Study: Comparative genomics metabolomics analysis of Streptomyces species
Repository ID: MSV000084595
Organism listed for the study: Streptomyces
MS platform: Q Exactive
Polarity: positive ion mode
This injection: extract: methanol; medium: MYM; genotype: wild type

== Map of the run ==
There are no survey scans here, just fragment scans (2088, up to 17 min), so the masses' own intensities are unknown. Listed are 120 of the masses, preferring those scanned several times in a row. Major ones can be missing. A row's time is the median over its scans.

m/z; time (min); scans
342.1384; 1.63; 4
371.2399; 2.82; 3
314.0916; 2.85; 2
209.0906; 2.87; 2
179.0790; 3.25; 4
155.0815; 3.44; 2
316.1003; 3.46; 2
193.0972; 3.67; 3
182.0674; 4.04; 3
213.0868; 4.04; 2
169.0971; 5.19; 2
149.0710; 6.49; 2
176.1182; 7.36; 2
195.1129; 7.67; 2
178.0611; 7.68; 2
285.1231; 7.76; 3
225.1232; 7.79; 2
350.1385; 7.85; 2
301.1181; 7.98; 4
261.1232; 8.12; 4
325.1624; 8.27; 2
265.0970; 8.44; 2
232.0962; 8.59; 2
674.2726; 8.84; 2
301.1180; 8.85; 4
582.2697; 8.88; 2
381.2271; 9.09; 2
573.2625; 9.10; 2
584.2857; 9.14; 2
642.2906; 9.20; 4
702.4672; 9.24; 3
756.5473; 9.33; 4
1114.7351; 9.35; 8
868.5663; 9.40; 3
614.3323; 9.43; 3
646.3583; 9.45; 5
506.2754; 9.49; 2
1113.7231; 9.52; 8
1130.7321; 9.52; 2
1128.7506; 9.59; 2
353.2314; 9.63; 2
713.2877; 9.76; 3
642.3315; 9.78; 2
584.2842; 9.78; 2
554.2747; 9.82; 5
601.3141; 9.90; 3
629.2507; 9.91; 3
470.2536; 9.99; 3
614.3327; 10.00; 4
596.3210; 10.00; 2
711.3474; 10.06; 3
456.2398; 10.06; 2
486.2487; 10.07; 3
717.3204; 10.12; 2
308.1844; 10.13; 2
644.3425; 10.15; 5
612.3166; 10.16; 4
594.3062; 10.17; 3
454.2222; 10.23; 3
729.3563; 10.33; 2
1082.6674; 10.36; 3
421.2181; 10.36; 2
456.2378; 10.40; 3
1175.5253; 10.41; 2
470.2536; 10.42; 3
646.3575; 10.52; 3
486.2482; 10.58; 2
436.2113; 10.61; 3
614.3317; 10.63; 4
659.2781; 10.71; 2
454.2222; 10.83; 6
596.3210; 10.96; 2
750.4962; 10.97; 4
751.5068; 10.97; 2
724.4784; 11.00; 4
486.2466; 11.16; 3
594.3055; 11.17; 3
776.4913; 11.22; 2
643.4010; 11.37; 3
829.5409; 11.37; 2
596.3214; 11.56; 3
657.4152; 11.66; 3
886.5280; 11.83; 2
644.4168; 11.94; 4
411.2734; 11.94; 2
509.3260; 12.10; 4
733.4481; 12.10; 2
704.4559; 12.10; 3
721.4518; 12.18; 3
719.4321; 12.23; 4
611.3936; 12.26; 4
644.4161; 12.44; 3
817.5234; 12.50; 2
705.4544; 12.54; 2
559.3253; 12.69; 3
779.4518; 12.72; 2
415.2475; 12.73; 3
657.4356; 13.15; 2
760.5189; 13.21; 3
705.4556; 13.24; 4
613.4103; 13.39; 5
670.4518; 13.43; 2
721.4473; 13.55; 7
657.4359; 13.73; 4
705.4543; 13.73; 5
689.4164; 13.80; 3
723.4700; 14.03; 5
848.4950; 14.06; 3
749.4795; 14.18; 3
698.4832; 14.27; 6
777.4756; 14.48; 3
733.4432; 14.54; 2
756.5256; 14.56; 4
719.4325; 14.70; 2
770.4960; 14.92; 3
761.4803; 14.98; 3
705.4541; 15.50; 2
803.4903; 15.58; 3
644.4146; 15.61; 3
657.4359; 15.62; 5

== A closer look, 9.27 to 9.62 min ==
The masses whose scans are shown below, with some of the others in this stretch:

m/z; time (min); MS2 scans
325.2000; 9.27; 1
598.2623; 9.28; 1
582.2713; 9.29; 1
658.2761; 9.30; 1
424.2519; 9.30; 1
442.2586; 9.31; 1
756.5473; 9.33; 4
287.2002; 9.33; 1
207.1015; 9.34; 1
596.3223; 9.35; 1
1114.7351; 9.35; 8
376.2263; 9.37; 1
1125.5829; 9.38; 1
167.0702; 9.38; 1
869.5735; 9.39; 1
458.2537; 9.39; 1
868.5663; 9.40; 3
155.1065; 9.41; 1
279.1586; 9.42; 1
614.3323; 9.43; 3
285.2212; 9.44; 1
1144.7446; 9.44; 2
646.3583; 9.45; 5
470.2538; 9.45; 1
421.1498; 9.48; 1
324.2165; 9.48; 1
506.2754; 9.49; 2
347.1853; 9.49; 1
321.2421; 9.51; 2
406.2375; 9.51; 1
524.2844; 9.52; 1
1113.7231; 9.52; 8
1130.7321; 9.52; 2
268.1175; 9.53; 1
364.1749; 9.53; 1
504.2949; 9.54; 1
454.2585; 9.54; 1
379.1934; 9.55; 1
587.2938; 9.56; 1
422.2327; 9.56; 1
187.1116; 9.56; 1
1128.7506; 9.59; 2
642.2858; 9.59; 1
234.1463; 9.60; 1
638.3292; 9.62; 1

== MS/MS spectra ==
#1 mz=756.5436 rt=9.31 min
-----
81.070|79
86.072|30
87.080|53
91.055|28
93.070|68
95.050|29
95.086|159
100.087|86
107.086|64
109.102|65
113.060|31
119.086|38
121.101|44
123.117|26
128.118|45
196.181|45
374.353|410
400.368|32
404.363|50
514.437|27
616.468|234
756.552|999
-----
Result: Small ions: 109.102 C8H13+, 100.087 C4H10N3+, 95.086 C7H11+, 93.070 C7H9+, 81.070 C6H9+.

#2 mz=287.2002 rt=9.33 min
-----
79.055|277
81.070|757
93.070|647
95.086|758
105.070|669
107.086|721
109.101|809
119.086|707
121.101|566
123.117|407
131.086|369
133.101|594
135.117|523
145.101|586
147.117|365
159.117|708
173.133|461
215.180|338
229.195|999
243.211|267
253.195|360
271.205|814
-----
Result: Peaks explained: 229.195 C17H25+, 109.101 C8H13+, 95.086 C7H11+. Composition C19H27O2+; not identified further. Confidence 0.98.

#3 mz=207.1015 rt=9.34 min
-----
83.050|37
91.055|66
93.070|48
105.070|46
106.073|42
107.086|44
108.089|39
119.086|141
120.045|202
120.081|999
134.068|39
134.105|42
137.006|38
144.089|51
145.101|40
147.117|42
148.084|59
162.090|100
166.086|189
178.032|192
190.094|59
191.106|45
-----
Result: Small ions: 119.086 C9H11+, 91.055 C7H7+.

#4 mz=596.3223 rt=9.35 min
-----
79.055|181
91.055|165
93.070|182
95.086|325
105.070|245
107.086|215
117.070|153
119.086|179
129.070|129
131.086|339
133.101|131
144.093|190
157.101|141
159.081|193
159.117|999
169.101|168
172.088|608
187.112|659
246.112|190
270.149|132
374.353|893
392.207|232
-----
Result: Small ions: 159.117 C12H15+, 131.086 C10H11+, 107.086 C8H11+, 105.070 C8H9+, 95.086 C7H11+.

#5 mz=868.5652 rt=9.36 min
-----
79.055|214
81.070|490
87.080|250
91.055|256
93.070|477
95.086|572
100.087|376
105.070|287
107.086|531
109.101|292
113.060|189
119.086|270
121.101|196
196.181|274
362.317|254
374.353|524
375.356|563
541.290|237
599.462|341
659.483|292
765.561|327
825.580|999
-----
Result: Small ions: 107.086 C8H11+, 100.087 C4H10N3+, 95.086 C7H11+, 93.070 C7H9+, 81.070 C6H9+.

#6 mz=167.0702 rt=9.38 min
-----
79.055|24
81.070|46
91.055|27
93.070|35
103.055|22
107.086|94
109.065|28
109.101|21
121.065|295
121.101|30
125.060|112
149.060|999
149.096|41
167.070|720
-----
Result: Fragments: 149.060 C9H9O2+, 125.060 C7H9O2+, 121.065 C8H9O+, 81.070 C6H9+. Likely formula C9H10O3 ([M+H]+, ion C9H11O3+). Confidence 0.76.

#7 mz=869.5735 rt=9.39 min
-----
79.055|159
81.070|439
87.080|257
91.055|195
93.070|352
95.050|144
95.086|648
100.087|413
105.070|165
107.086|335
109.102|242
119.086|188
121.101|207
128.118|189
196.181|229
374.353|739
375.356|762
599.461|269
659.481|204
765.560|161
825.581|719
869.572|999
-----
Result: Small ions: 107.086 C8H11+, 100.087 C4H10N3+, 95.086 C7H11+, 93.070 C7H9+, 81.070 C6H9+.

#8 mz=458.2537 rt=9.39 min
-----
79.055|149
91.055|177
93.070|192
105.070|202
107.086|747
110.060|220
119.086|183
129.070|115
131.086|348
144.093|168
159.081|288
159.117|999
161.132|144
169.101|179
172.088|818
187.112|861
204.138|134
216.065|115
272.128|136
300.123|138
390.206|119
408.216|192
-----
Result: Composition C26H36NO6+; not identified further. Confidence 0.98.
Ranked candidates for C26H35NO6 [M+H]+:
- Lactimidomycin, CC(=CC(C)C(=O)CC(O)CC1CC(=O)NC(=O)C1)C1OC(=O)C=CCCC=CC=CC1C, p=6%
- Mycotrienol II, COC1C=CC=CC=CCC(O)C(C)C(O)C(C)=CCCc2cc(O)cc(c2O)NC(=O)C1, p=5%
- not listed, p=89%

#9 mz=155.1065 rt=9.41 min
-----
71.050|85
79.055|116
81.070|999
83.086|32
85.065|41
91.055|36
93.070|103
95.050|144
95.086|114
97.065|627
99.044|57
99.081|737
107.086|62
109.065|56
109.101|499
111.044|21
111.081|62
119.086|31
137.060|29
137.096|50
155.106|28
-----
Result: Likely formula C9H14O2 ([M+H]+, ion C9H15O2+). Confidence 0.77.
Ranked candidates for C9H14O2 [M+H]+:
- 5-pent-1-enyloxolan-2-one, CCCC=CC1CCC(=O)O1, p=20%
- not listed, p=80%

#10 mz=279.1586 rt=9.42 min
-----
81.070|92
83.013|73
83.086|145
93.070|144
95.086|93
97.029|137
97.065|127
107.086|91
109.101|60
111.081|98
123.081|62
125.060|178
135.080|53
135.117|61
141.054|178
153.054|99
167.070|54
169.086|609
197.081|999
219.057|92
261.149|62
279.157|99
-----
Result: Fragment formulas: 197.081 C10H13O4+, 169.086 C9H13O3+. Composition C16H23O4+; not identified further. Confidence 0.97.

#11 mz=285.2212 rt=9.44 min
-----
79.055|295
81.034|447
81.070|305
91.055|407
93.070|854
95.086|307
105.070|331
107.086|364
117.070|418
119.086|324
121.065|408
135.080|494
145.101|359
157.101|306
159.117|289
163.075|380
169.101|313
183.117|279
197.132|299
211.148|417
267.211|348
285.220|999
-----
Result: Fragments: 135.080 C9H11O+, 93.070 C7H9+, 81.034 C5H5O+. Composition C20H29O+; not identified further. Confidence 1.00.

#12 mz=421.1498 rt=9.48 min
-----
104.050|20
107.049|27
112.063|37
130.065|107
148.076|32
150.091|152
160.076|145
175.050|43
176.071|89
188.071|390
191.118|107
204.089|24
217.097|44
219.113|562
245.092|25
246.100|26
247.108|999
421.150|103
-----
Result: Assigned product ions: 247.108 C13H15N2O3+, 219.113 C12H15N2O2+, 191.118 C11H15N2O+, 188.071 C11H10NO2+, 160.076 C10H10NO+, 150.091 C9H12NO+. Likely formula C22H20N4O5 ([M+H]+, ion C22H21N4O5+). Confidence 0.94. Likely class: Carboxylic acids and derivatives.
Ranked candidates:
- CN1C(=O)C(Cc2c[nH]c3cccc([N+](=O)[O-])c23)N(C)C(=O)C1=Cc1cccc(O)c1 as [M+H]+ (in silico), p=19%
- Thaxtomin A, CN1C(=O)C(O)(Cc2cccc(O)c2)N(C)C(=O)C1Cc1c[nH]c2cccc([N+](=O)[O-])c12 as [M+H-H2O]+, p=6%
- not listed, p=75%

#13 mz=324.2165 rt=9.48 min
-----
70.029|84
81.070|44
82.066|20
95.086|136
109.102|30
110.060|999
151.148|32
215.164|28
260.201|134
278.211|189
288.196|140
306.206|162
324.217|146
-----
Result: Assigned ions: 306.206 C18H28NO3+, 288.196 C18H26NO2+, 278.211 C17H28NO2+, 110.060 C6H8NO+. Likely formula C18H29NO4 ([M+H]+, ion C18H30NO4+). Confidence 0.86.

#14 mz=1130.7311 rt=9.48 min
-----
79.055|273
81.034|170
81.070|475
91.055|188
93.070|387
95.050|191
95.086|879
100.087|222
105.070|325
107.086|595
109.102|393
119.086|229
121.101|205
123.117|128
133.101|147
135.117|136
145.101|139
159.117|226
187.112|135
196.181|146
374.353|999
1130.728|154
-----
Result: Assigned product ions: 374.353 C24H44N3+, 107.086 C8H11+, 95.086 C7H11+. Composition C58H104N3O18+; not identified further. Confidence 0.98. Likely class: Macrolides and analogues.

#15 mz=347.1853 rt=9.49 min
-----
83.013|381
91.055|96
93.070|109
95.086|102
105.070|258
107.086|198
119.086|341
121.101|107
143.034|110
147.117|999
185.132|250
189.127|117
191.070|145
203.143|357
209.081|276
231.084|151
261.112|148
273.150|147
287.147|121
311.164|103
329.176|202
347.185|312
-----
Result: Composition C20H27O5+; not identified further. Confidence 1.00.

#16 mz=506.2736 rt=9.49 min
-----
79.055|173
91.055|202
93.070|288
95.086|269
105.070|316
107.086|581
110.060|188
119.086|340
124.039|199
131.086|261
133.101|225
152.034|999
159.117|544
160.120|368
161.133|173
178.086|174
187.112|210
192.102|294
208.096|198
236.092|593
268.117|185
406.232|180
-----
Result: Peaks explained: 236.092 C12H14NO4+, 152.034 C7H6NO3+. Likely formula C27H39NO8 ([M+H]+, ion C27H40NO8+). Confidence 0.95.
Ranked candidates for C27H39NO8 [M+H]+:
- COC1CCC=C(C)C(=O)NC2=CC(=O)C(O)=C(CC(C)CC(OC)C(O)C(C)C=C(C)C1O)C2=O (in silico), p=12%
- not listed, p=88%

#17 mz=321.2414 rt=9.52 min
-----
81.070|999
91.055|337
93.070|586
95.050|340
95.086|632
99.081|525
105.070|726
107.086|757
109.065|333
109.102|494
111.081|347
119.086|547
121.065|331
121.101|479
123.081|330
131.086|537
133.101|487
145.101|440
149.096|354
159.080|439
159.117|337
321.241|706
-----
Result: Fragment formulas: 107.086 C8H11+, 81.070 C6H9+. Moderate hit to 6-Oxocativic acid, CC1=CC(=O)C2C(C)(C)CCCC2(C)C1CCC(C)CC(=O)O; C20H32O3 as [M+H]+. The formula is firmer than the structure. Alternative with the same formula: CC1=C(CCC(C)CC(=O)O)C2(C)CCCC(C)(C)C2C(=O)C1. Compound class: Lipids and lipid-like molecules / Prenol lipids.

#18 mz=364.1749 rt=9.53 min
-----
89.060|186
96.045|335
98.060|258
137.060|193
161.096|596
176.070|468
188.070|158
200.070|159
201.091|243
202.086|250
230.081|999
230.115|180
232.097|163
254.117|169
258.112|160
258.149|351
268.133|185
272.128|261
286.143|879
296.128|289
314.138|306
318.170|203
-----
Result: Fragment formulas: 286.143 C17H20NO3+, 230.081 C13H12NO3+. Composition C19H26NO6+; not identified further. Confidence 1.00.

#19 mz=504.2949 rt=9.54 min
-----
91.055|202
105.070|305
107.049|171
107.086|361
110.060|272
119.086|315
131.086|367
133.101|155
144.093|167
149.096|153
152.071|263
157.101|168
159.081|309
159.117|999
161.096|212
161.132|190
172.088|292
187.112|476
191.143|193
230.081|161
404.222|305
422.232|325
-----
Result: Composition C28H42NO7+; not identified further. Confidence 0.99.

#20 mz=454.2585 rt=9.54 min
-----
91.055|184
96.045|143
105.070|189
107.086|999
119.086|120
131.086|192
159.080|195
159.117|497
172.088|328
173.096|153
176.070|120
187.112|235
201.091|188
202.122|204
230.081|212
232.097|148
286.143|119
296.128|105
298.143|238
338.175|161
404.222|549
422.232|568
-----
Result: Composition C27H36NO5+; not identified further. This ion alone may not settle the call. Confidence 0.96.

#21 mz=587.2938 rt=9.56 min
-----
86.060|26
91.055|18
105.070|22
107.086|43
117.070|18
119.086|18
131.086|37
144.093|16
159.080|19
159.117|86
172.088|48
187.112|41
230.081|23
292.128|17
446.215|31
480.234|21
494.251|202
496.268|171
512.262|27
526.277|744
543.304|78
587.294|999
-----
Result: Fragments: 526.277 C28H41NNaO7+, 494.251 C27H37NNaO6+. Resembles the [M+Na]+ spectrum of Geldanamycin (COc1c(O)cc2c(O)c1C=C(C)CC(OC)C(O)C(C)C=C(C)C(OC(N)=O)C(OC)C=CC=C(C)C(=O)N2, m/z 583.2626); the precursor differs by +H4. Likely C29H44N2O9, observed as [M+Na]+. Probably four more hydrogens; the site is not known. The link is tentative.

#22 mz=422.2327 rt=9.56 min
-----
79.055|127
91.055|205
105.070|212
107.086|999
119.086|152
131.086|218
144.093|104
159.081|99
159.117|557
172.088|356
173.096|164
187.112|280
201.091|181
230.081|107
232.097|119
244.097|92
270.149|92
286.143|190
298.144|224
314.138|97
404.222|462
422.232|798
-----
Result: Peaks explained: 404.222 C26H30NO3+, 187.112 C13H15O+, 159.117 C12H15+, 107.086 C8H11+. Composition C26H32NO4+; not identified further. Confidence 0.99.

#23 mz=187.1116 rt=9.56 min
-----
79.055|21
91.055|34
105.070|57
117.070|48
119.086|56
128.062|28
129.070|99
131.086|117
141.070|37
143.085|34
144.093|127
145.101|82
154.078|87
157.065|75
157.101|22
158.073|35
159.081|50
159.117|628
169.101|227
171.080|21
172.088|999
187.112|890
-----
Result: Assigned product ions: 169.101 C13H13+, 159.117 C12H15+. Composition C13H15O+; not identified further. Confidence 0.98.

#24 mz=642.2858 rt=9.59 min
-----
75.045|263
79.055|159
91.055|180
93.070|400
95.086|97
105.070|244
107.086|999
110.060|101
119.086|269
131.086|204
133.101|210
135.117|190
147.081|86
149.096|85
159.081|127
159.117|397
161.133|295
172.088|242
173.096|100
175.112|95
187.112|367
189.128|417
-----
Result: Small ions: 161.133 C12H17+, 159.117 C12H15+, 119.086 C9H11+, 107.086 C8H11+, 93.070 C7H9+.

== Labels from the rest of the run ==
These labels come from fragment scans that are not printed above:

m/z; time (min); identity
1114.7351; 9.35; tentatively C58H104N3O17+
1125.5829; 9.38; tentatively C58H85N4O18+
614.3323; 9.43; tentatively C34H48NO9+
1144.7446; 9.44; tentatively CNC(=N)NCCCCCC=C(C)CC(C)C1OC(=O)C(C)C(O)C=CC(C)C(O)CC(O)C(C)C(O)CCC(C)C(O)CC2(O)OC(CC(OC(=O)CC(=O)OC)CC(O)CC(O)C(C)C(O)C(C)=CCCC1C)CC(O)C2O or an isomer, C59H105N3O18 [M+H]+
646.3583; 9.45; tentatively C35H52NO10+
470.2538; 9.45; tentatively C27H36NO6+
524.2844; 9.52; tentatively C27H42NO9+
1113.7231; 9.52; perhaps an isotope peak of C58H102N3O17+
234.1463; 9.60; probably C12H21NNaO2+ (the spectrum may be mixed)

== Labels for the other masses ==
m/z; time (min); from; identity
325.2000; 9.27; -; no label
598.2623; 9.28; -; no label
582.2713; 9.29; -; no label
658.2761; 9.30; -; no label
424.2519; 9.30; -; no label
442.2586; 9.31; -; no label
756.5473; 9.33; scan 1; no label
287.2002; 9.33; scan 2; C19H27O2+
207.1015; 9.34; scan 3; no label
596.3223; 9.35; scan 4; no label
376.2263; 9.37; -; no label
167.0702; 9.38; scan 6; probably C9H10O3 [M+H]+
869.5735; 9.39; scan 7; no label
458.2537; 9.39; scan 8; C26H36NO6+
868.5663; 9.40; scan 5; no label
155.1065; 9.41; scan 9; probably C9H14O2 [M+H]+
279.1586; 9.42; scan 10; C16H23O4+
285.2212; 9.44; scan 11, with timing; probably [M+H-2H2O]+ of the molecule that gives 321.2421 (tentatively 6-Oxocativic acid or an isomer)
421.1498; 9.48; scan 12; probably C22H20N4O5 [M+H]+
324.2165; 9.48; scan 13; probably C18H29NO4 [M+H]+
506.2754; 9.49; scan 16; probably C27H39NO8 [M+H]+
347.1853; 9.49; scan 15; C20H27O5+
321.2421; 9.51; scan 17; tentatively 6-Oxocativic acid or an isomer, C20H32O3 [M+H]+
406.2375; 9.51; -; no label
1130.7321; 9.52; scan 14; C58H104N3O18+
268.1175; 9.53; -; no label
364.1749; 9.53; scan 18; C19H26NO6+
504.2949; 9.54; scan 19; C28H42NO7+
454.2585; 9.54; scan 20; probably C27H36NO5+
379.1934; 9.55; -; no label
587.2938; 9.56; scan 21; probably C29H44N2O9 [M+Na]+
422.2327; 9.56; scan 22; C26H32NO4+
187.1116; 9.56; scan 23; C13H15O+
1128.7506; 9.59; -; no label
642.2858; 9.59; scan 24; no label
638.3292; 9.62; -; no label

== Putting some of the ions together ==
- At 9.51 min, 2 masses probably come from one molecule, tentatively 6-Oxocativic acid or an isomer (C20H32O3): 321.2421 [M+H]+ and 285.2212 [M+H-2H2O]+.